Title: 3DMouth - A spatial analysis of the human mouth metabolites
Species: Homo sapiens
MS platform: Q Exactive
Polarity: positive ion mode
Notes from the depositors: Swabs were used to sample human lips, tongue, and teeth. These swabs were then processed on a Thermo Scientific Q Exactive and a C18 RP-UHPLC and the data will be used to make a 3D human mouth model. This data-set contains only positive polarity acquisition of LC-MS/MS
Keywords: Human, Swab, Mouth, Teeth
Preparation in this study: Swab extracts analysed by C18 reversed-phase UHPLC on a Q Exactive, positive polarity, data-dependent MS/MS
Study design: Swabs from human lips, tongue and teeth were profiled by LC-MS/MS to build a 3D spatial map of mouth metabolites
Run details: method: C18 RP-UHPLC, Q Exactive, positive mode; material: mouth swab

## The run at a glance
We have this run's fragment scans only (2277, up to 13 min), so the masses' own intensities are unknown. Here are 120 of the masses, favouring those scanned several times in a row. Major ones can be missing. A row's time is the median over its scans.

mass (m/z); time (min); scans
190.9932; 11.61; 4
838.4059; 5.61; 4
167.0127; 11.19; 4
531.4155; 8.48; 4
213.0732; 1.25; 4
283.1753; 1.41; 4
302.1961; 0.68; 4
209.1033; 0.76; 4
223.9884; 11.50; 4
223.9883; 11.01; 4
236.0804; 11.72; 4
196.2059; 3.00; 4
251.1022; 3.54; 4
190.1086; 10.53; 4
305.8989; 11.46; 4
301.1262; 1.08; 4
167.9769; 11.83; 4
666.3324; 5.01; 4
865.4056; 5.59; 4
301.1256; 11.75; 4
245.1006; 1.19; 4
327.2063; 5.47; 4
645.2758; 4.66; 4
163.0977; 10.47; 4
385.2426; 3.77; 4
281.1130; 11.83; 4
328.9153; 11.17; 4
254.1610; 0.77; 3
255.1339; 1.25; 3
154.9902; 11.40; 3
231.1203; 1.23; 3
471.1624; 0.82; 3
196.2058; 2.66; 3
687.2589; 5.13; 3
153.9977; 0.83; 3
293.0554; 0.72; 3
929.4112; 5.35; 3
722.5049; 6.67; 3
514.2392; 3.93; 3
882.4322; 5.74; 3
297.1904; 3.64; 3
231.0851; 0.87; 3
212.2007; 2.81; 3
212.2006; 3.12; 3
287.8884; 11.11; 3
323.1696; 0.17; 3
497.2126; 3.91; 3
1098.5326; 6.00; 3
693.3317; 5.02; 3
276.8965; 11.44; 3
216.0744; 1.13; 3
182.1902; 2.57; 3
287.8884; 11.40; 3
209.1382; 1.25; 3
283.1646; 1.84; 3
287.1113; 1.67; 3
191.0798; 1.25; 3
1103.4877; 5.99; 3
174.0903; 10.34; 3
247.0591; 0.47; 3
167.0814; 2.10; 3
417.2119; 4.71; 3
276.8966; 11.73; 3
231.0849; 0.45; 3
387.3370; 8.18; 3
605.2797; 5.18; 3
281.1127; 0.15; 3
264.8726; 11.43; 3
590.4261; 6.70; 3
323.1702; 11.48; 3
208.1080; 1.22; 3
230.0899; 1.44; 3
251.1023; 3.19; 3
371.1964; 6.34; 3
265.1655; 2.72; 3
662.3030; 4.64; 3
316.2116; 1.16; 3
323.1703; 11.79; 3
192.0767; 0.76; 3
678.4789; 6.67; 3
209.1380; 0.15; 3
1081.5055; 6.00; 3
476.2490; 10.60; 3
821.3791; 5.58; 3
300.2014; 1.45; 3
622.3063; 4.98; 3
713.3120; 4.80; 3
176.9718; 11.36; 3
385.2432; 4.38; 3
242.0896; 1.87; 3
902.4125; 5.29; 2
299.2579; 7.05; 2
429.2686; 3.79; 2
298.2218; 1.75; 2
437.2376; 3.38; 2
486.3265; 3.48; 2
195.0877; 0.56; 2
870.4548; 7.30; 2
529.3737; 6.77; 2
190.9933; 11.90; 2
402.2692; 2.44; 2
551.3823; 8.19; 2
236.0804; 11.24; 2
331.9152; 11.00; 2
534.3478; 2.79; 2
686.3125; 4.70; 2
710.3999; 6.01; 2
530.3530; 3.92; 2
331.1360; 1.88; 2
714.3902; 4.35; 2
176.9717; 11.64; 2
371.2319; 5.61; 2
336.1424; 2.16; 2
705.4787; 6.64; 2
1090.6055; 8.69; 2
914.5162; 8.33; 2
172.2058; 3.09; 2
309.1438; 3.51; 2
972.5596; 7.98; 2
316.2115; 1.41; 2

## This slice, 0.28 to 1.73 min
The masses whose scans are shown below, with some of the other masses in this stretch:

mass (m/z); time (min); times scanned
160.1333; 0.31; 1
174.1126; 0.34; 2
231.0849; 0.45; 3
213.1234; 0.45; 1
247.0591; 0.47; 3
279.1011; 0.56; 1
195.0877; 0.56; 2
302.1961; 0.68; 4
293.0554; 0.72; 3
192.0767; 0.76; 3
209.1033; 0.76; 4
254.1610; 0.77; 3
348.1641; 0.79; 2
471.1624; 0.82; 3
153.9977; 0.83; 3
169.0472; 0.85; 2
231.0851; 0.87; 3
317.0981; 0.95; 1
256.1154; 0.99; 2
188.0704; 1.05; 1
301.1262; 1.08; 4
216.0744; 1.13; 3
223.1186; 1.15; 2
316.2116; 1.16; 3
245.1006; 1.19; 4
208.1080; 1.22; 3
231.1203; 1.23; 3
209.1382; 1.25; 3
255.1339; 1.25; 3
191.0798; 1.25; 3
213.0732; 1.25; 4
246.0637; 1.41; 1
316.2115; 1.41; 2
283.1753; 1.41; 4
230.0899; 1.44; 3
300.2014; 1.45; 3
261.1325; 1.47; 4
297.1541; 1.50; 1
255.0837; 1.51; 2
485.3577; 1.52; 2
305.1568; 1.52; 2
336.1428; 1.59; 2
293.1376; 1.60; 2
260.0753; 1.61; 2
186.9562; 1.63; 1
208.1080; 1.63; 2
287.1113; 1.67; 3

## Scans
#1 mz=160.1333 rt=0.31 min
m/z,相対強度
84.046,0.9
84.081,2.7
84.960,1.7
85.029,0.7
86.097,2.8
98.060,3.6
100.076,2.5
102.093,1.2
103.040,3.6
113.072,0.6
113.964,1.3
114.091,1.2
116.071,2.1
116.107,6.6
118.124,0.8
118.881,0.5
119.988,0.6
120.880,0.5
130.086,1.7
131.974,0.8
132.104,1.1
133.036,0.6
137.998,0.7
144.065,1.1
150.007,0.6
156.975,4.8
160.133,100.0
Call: The ion is C8H18NO2+.
Annotated peaks: 84.046: C4H6NO+ | 84.081: C5H10N+ (C3H8O2 lost) | 85.029: C4H5O2+ | 86.097: C5H12N+ (C3H6O2 lost) | 98.060: C5H8NO+ | 100.076: C5H10NO+ (C3H8O lost) | 102.093: C5H12NO+ (C3H6O lost) | 114.091: C6H12NO+ (C2H6O lost) | 116.071: C5H10NO2+ (C3H8 lost) | 116.107: C6H14NO+ (C2H4O lost) | 118.124: C6H16NO+ (C2H2O lost) | 130.086: C6H12NO2+ (C2H6 lost) | 132.104: C6H14NO2+ (C2H4 lost) | 160.133: C8H18NO2+ precursor

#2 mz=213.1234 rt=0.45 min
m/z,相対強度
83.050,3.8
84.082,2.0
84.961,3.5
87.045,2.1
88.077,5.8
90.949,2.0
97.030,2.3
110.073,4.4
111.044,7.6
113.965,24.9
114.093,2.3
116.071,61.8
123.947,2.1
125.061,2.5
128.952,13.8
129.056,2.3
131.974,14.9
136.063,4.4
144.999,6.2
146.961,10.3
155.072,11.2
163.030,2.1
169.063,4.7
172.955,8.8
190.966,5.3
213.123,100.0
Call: [M+H]+ of C10H16N2O3; a weak lead is Pro-Pro, O=C(O)C1CCCN1C(=O)C1CCCN1 or something close to it. Class: Carboxylic acids and derivatives.
Possible structures for C10H16N2O3 [M+H]+ (probability): 0.35 Pro-Pro, O=C(O)C1CCCN1C(=O)C1CCCN1 | 0.65 something else
Annotated peaks: 83.050: C5H7O+ (C5H10N2O2 lost) | 88.077: C4H10NO+ (C6H7NO2 lost) | 111.044: C6H7O2+ (C4H10N2O lost) | 116.071: C5H10NO2+ (C5H7NO lost) | 125.061: C7H9O2+ (C3H8N2O lost) | 169.063: C7H9N2O3+ (C3H8 lost) | 213.123: C10H17N2O3+ precursor

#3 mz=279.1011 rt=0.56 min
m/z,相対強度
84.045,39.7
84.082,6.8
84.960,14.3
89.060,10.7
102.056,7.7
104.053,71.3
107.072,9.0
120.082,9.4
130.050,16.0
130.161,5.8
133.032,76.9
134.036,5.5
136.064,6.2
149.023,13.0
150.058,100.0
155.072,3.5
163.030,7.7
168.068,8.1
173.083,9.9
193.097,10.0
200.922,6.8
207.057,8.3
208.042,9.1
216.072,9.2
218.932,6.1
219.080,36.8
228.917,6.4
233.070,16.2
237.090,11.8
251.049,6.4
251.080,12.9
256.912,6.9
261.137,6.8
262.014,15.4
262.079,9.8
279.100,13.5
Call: Ion C10H19N2O5S+, likely [M+H]+ of C10H18N2O5S; structure open. Class: Carboxylic acids and derivatives.
Possible structures for C10H18N2O5S [M+H]+ (probability): 0.11 gamma-Glutamylmethionine, CSCCC(NC(=O)CCC(N)C(=O)O)C(=O)O | 0.89 something else
Annotated peaks: 84.045: C4H6NO+ (C6H13NO4S lost) | 84.082: C5H10N+ (C5H9NO5S lost) | 89.060: C4H9O2+ (C6H10N2O3S lost) | 102.056: C4H8NO2+ (C6H11NO3S lost) | 104.053: C4H10NS+ (C6H9NO5 lost) | 107.072: C4H11O3+ (C6H8N2O2S lost) | 120.082: C8H10N+ | 130.050: C5H8NO3+ (C5H11NO2S lost) | 133.032: C5H9O2S+ (C5H10N2O3 lost) | 149.023: C8H5O3+ | 150.058: C5H12NO2S+ (C5H7NO3 lost) | 193.097: C10H13N2O2+ | 208.042: C10H10NO2S+ | 219.080: C8H15N2O3S+ (C2H4O2 lost) | 237.090: C8H17N2O4S+ (C2H2O lost) | 279.100: C10H19N2O5S+ precursor

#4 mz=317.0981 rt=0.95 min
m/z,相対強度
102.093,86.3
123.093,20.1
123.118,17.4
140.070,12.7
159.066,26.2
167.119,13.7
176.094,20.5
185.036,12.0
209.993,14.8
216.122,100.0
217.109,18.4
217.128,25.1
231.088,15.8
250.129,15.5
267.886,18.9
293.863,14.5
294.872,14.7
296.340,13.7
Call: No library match. No confident formula. Small ions: 123.118 C9H15+, 123.093 C7H11N2+.

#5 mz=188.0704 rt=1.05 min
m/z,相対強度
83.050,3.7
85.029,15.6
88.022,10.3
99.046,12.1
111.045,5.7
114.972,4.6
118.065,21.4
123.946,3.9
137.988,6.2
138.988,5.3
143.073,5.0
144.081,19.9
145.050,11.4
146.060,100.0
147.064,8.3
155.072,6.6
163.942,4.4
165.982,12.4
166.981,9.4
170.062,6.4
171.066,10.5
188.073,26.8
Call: The ion is C11H10NO2+.
Annotated peaks: 85.029: C4H5O2+ (C7H5N lost) | 99.046: C5H7O2+ (C6H3N lost) | 111.045: C6H7O2+ (C5H3N lost) | 118.065: C8H8N+ (C3H2O2 lost) | 144.081: C10H10N+ (CO2 lost) | 146.060: C9H8NO+ (C2H2O lost) | 170.062: C11H8NO+ (H2O lost) | 188.073: C11H10NO2+ precursor

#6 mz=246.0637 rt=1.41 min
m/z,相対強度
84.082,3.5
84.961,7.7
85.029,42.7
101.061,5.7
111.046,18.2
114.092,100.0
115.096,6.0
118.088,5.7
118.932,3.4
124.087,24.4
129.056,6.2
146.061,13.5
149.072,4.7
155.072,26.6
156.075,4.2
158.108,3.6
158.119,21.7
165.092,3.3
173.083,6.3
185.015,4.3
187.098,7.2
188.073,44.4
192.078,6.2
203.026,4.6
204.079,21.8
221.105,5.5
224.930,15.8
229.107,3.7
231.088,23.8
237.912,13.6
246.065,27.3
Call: Ion formula probably C10H13KN3O2+. This ion alone may not settle the call.
Annotated peaks: 85.029: C4H5O2+ (C6H8KN3 lost) | 101.061: C5H9O2+ (C5H4KN3 lost) | 111.046: C6H7O2+ (C4H6KN3 lost) | 114.092: C6H12NO+ (C4HKN2O lost) | 124.087: C6H10N3+ (C4H3KO2 lost) | 146.061: C9H8NO+ (CH5KN2O lost) | 149.072: C8H9N2O+ (C2H4KNO lost) | 192.078: C9H10N3O2+ (CH3K lost) | 246.065: C10H13KN3O2+ precursor

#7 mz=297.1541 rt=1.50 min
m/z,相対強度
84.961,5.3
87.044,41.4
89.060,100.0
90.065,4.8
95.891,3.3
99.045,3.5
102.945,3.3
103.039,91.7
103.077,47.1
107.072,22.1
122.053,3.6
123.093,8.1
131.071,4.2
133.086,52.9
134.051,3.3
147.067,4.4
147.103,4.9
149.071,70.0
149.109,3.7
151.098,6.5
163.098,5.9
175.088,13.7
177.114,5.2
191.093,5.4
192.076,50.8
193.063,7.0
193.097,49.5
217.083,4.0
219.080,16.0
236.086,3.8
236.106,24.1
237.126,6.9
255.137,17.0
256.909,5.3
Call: Ion C12H25O8+, likely [M+H]+ of C12H24O8; structure open.
Annotated peaks: 87.044: C4H7O2+ | 89.060: C4H9O2+ | 103.039: C4H7O3+ (C8H18O5 lost) | 103.077: C5H11O2+ (C7H14O6 lost) | 107.072: C4H11O3+ (C8H14O5 lost) | 131.071: C6H11O3+ (C6H14O5 lost) | 147.067: C6H11O4+ (C6H14O4 lost) | 147.103: C7H15O3+ (C5H10O5 lost) | 151.098: C6H15O4+ (C6H10O4 lost) | 163.098: C7H15O4+ (C5H10O4 lost) | 177.114: C8H17O4+ (C4H8O4 lost) | 191.093: C8H15O5+ (C4H10O3 lost)

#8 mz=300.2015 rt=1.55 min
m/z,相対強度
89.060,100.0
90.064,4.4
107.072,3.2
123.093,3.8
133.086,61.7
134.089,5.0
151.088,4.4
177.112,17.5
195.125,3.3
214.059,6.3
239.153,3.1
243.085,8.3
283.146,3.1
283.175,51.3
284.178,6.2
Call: Hexaethylene glycol, OCCOCCOCCOCCOCCOCCO; C12H26O7, [M+NH4]+. No standard was run. Class: Organooxygen compounds.
Possible structures for C12H26O7 [M+NH4]+ (probability): 0.93 Hexaethylene glycol, OCCOCCOCCOCCOCCOCCO | 0.07 something else
Annotated peaks: 89.060: C4H9O2+ | 283.175: C12H27O7+ (NH3 lost)

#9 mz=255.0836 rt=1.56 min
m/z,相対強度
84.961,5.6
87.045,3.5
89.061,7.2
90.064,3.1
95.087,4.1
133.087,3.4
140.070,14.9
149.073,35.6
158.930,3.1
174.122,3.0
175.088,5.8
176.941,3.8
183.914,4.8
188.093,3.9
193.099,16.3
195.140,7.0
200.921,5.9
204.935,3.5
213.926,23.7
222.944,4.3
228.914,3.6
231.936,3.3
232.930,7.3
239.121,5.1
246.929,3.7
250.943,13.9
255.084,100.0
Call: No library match. No confident formula. Small ions: 174.122 C7H16N3O2+, 95.087 C7H11+, 89.061 C4H9O2+, 87.045 C4H7O2+.

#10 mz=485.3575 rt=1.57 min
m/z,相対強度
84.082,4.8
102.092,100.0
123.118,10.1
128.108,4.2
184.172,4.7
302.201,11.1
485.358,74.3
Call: Likely CC1(C)CC(OC(=O)CCC(=O)OC2CC(C)(C)N(CCO)C(C)(C)C2)CC(C)(C)N1CCO (C26H48N2O6, [M+H]+). Class: Piperidines.
Possible structures for C26H48N2O6 [M+H]+ (probability): 0.72 CC1(C)CC(OC(=O)CCC(=O)OC2CC(C)(C)N(CCO)C(C)(C)C2)CC(C)(C)N1CCO | 0.04 CCON1C(C)(C)CC(OC(=O)CCC(=O)OC2CC(C)(C)N(OCC)C(C)(C)C2)CC1(C)C | 0.24 something else
Annotated peaks: 84.082: C5H10N+ tetrahydropyridinium (piperidine type) | 102.092: C5H12NO+ | 123.118: C9H15+ | 128.108: C7H14NO+ | 184.172: C11H22NO+ | 485.358: C26H49N2O6+ precursor

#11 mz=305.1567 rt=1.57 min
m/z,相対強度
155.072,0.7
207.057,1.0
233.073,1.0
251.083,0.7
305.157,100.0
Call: Comes out with scan 8, and together they fit one molecule, C12H26O7, as [M+NH4]+ there and [M+Na]+ here. That would make the ion C12H26NaO7+.

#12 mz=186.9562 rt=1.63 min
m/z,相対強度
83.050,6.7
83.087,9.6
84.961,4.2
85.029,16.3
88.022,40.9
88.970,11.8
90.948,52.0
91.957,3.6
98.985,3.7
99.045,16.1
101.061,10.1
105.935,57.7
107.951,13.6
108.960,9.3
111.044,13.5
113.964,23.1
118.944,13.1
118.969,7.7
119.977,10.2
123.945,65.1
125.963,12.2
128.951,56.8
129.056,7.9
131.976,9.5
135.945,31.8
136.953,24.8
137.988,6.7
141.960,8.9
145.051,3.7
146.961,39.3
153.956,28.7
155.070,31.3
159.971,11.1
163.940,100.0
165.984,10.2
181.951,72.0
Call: Likely inorganic or metal-containing ion.

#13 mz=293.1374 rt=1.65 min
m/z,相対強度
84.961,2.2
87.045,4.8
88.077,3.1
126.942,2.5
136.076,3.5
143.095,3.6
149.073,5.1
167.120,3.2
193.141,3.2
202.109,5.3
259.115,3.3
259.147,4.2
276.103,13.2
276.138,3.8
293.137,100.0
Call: Ion formula probably C15H18N4NaO+. This ion alone may not settle the call.

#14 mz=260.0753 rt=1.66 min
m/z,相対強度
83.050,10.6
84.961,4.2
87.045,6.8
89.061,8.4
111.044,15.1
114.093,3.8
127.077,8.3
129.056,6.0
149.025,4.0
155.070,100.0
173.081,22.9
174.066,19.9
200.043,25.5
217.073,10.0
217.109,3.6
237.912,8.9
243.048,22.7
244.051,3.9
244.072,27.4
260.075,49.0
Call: Ion C9H11N5NaO3+, likely [M+Na]+ of C9H11N5O3; structure open. A better scan would help confirm this.
Annotated peaks: 83.050: C5H7O+ (C4H4N5NaO2 lost) | 87.045: C4H7O2+ (C5H4N5NaO lost) | 89.061: C4H9O2+ (C5H2N5NaO lost) | 111.044: C6H7O2+ (C3H4N5NaO lost) | 129.056: C6H9O3+ (C3H2N5Na lost) | 174.066: C9H8N3O+ (H3N2NaO2 lost) | 200.043: C8H7N3NaO2+ (CH4N2O lost) | 243.048: C9H8N4NaO3+ (NH3 lost) | 260.075: C9H11N5NaO3+ precursor

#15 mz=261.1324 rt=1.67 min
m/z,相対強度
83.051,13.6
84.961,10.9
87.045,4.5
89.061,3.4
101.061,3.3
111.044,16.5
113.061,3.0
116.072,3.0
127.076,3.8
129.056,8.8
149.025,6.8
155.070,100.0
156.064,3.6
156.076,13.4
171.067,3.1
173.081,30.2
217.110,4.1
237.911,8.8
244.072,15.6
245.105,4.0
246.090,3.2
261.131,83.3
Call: Likely magnesium adduct ion: MgC12H19N3O2+.

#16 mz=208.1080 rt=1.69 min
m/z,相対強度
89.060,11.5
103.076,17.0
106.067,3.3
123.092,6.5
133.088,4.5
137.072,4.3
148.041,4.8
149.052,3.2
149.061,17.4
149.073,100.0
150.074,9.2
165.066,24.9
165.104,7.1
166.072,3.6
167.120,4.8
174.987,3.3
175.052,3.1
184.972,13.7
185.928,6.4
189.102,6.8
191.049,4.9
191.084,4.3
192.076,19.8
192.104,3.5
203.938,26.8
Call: Ion C10H14N3O2+, likely [M+H]+ of C10H13N3O2; structure open.
Annotated peaks: 103.076: C5H11O2+ (C5H3N3 lost) | 123.092: C7H11N2+ (C3H3NO2 lost) | 137.072: C7H9N2O+ (C3H5NO lost) | 148.041: C8H6NO2+ (C2H8N2 lost) | 149.061: C9H9O2+ (CH5N3 lost) | 149.073: C8H9N2O+ (C2H5NO lost) | 165.066: C8H9N2O2+ (C2H5N lost) | 165.104: C9H13N2O+ (HNCO lost) | 191.084: C10H11N2O2+ (NH3 lost) | 192.076: C9H10N3O2+ (CH4 lost)

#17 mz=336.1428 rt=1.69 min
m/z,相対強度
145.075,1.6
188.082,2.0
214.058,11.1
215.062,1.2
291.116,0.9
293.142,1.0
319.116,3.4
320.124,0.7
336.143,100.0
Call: Ion C16H19N5NaO2+, likely [M+Na]+ of C16H19N5O2; structure open.
Annotated peaks: 214.058: C9H9N3NaO2+ (C7H10N2 lost) | 319.116: C16H16N4NaO2+ (NH3 lost) | 336.143: C16H19N5NaO2+ precursor

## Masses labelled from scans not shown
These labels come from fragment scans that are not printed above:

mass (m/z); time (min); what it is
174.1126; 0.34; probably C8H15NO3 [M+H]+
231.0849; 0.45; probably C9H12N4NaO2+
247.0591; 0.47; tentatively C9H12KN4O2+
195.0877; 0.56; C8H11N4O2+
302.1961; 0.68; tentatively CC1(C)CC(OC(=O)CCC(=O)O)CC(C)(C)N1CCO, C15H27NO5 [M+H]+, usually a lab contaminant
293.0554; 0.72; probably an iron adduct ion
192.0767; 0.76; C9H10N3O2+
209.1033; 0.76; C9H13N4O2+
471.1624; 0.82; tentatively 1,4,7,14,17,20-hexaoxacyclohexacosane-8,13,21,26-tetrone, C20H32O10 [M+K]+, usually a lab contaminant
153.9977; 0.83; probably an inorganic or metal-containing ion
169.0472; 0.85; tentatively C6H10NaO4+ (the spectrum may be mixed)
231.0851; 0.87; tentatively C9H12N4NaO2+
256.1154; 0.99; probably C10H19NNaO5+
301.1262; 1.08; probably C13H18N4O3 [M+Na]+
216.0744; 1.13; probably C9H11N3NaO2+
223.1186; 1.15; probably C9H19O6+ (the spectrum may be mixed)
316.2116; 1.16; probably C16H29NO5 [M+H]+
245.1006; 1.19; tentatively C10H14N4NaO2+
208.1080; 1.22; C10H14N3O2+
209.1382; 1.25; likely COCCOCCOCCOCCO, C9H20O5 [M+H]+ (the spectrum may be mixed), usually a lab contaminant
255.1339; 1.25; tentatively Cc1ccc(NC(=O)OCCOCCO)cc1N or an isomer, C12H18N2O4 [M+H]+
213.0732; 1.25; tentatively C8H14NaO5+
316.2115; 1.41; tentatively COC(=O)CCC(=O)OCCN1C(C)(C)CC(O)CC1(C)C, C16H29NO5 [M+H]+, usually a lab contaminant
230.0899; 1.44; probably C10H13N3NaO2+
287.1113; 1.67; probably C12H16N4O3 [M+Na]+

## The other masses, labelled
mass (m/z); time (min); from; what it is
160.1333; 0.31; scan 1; C8H18NO2+
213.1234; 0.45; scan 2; tentatively Pro-Pro or an isomer, C10H16N2O3 [M+H]+
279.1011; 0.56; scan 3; probably C10H18N2O5S [M+H]+
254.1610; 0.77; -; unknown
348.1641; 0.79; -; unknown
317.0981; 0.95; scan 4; unknown
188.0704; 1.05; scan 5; C11H10NO2+
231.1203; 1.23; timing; probably [M+Na]+ of the molecule that gives 209.1382 (likely COCCOCCOCCOCCO), usually a lab contaminant
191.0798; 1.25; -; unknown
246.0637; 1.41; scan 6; tentatively C10H13KN3O2+
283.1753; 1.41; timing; probably [M+H]+ of the molecule that gives 300.2014 (Hexaethylene glycol), usually a lab contaminant
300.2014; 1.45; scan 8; Hexaethylene glycol, C12H26O7 [M+NH4]+, usually a lab contaminant
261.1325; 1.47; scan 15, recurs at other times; probably a magnesium adduct ion (perhaps background, or a peak's tail)
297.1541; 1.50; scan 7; probably C12H24O8 [M+H]+
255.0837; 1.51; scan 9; unknown
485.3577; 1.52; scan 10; likely CC1(C)CC(OC(=O)CCC(=O)OC2CC(C)(C)N(CCO)C(C)(C)C2)CC(C)(C)N1CCO, C26H48N2O6 [M+H]+, usually a lab contaminant
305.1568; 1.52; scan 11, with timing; probably [M+Na]+ of the molecule that gives 300.2014 (Hexaethylene glycol), usually a lab contaminant
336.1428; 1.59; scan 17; probably C16H19N5O2 [M+Na]+
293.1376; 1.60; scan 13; tentatively C15H18N4NaO+
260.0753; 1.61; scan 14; probably C9H11N5O3 [M+Na]+
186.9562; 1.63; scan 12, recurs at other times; probably an inorganic or metal-containing ion (perhaps background, or a peak's tail)
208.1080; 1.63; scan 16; probably C10H13N3O2 [M+H]+

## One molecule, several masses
- At 1.25 min, 2 masses probably come from one molecule, likely COCCOCCOCCOCCO (C9H20O5), usually a lab contaminant: 209.1382 [M+H]+ and 231.1203 [M+Na]+.
- At 1.45 min, 3 masses probably come from one molecule, Hexaethylene glycol (C12H26O7), usually a lab contaminant: 300.2014 [M+NH4]+, 283.1753 [M+H]+ and 305.1568 [M+Na]+.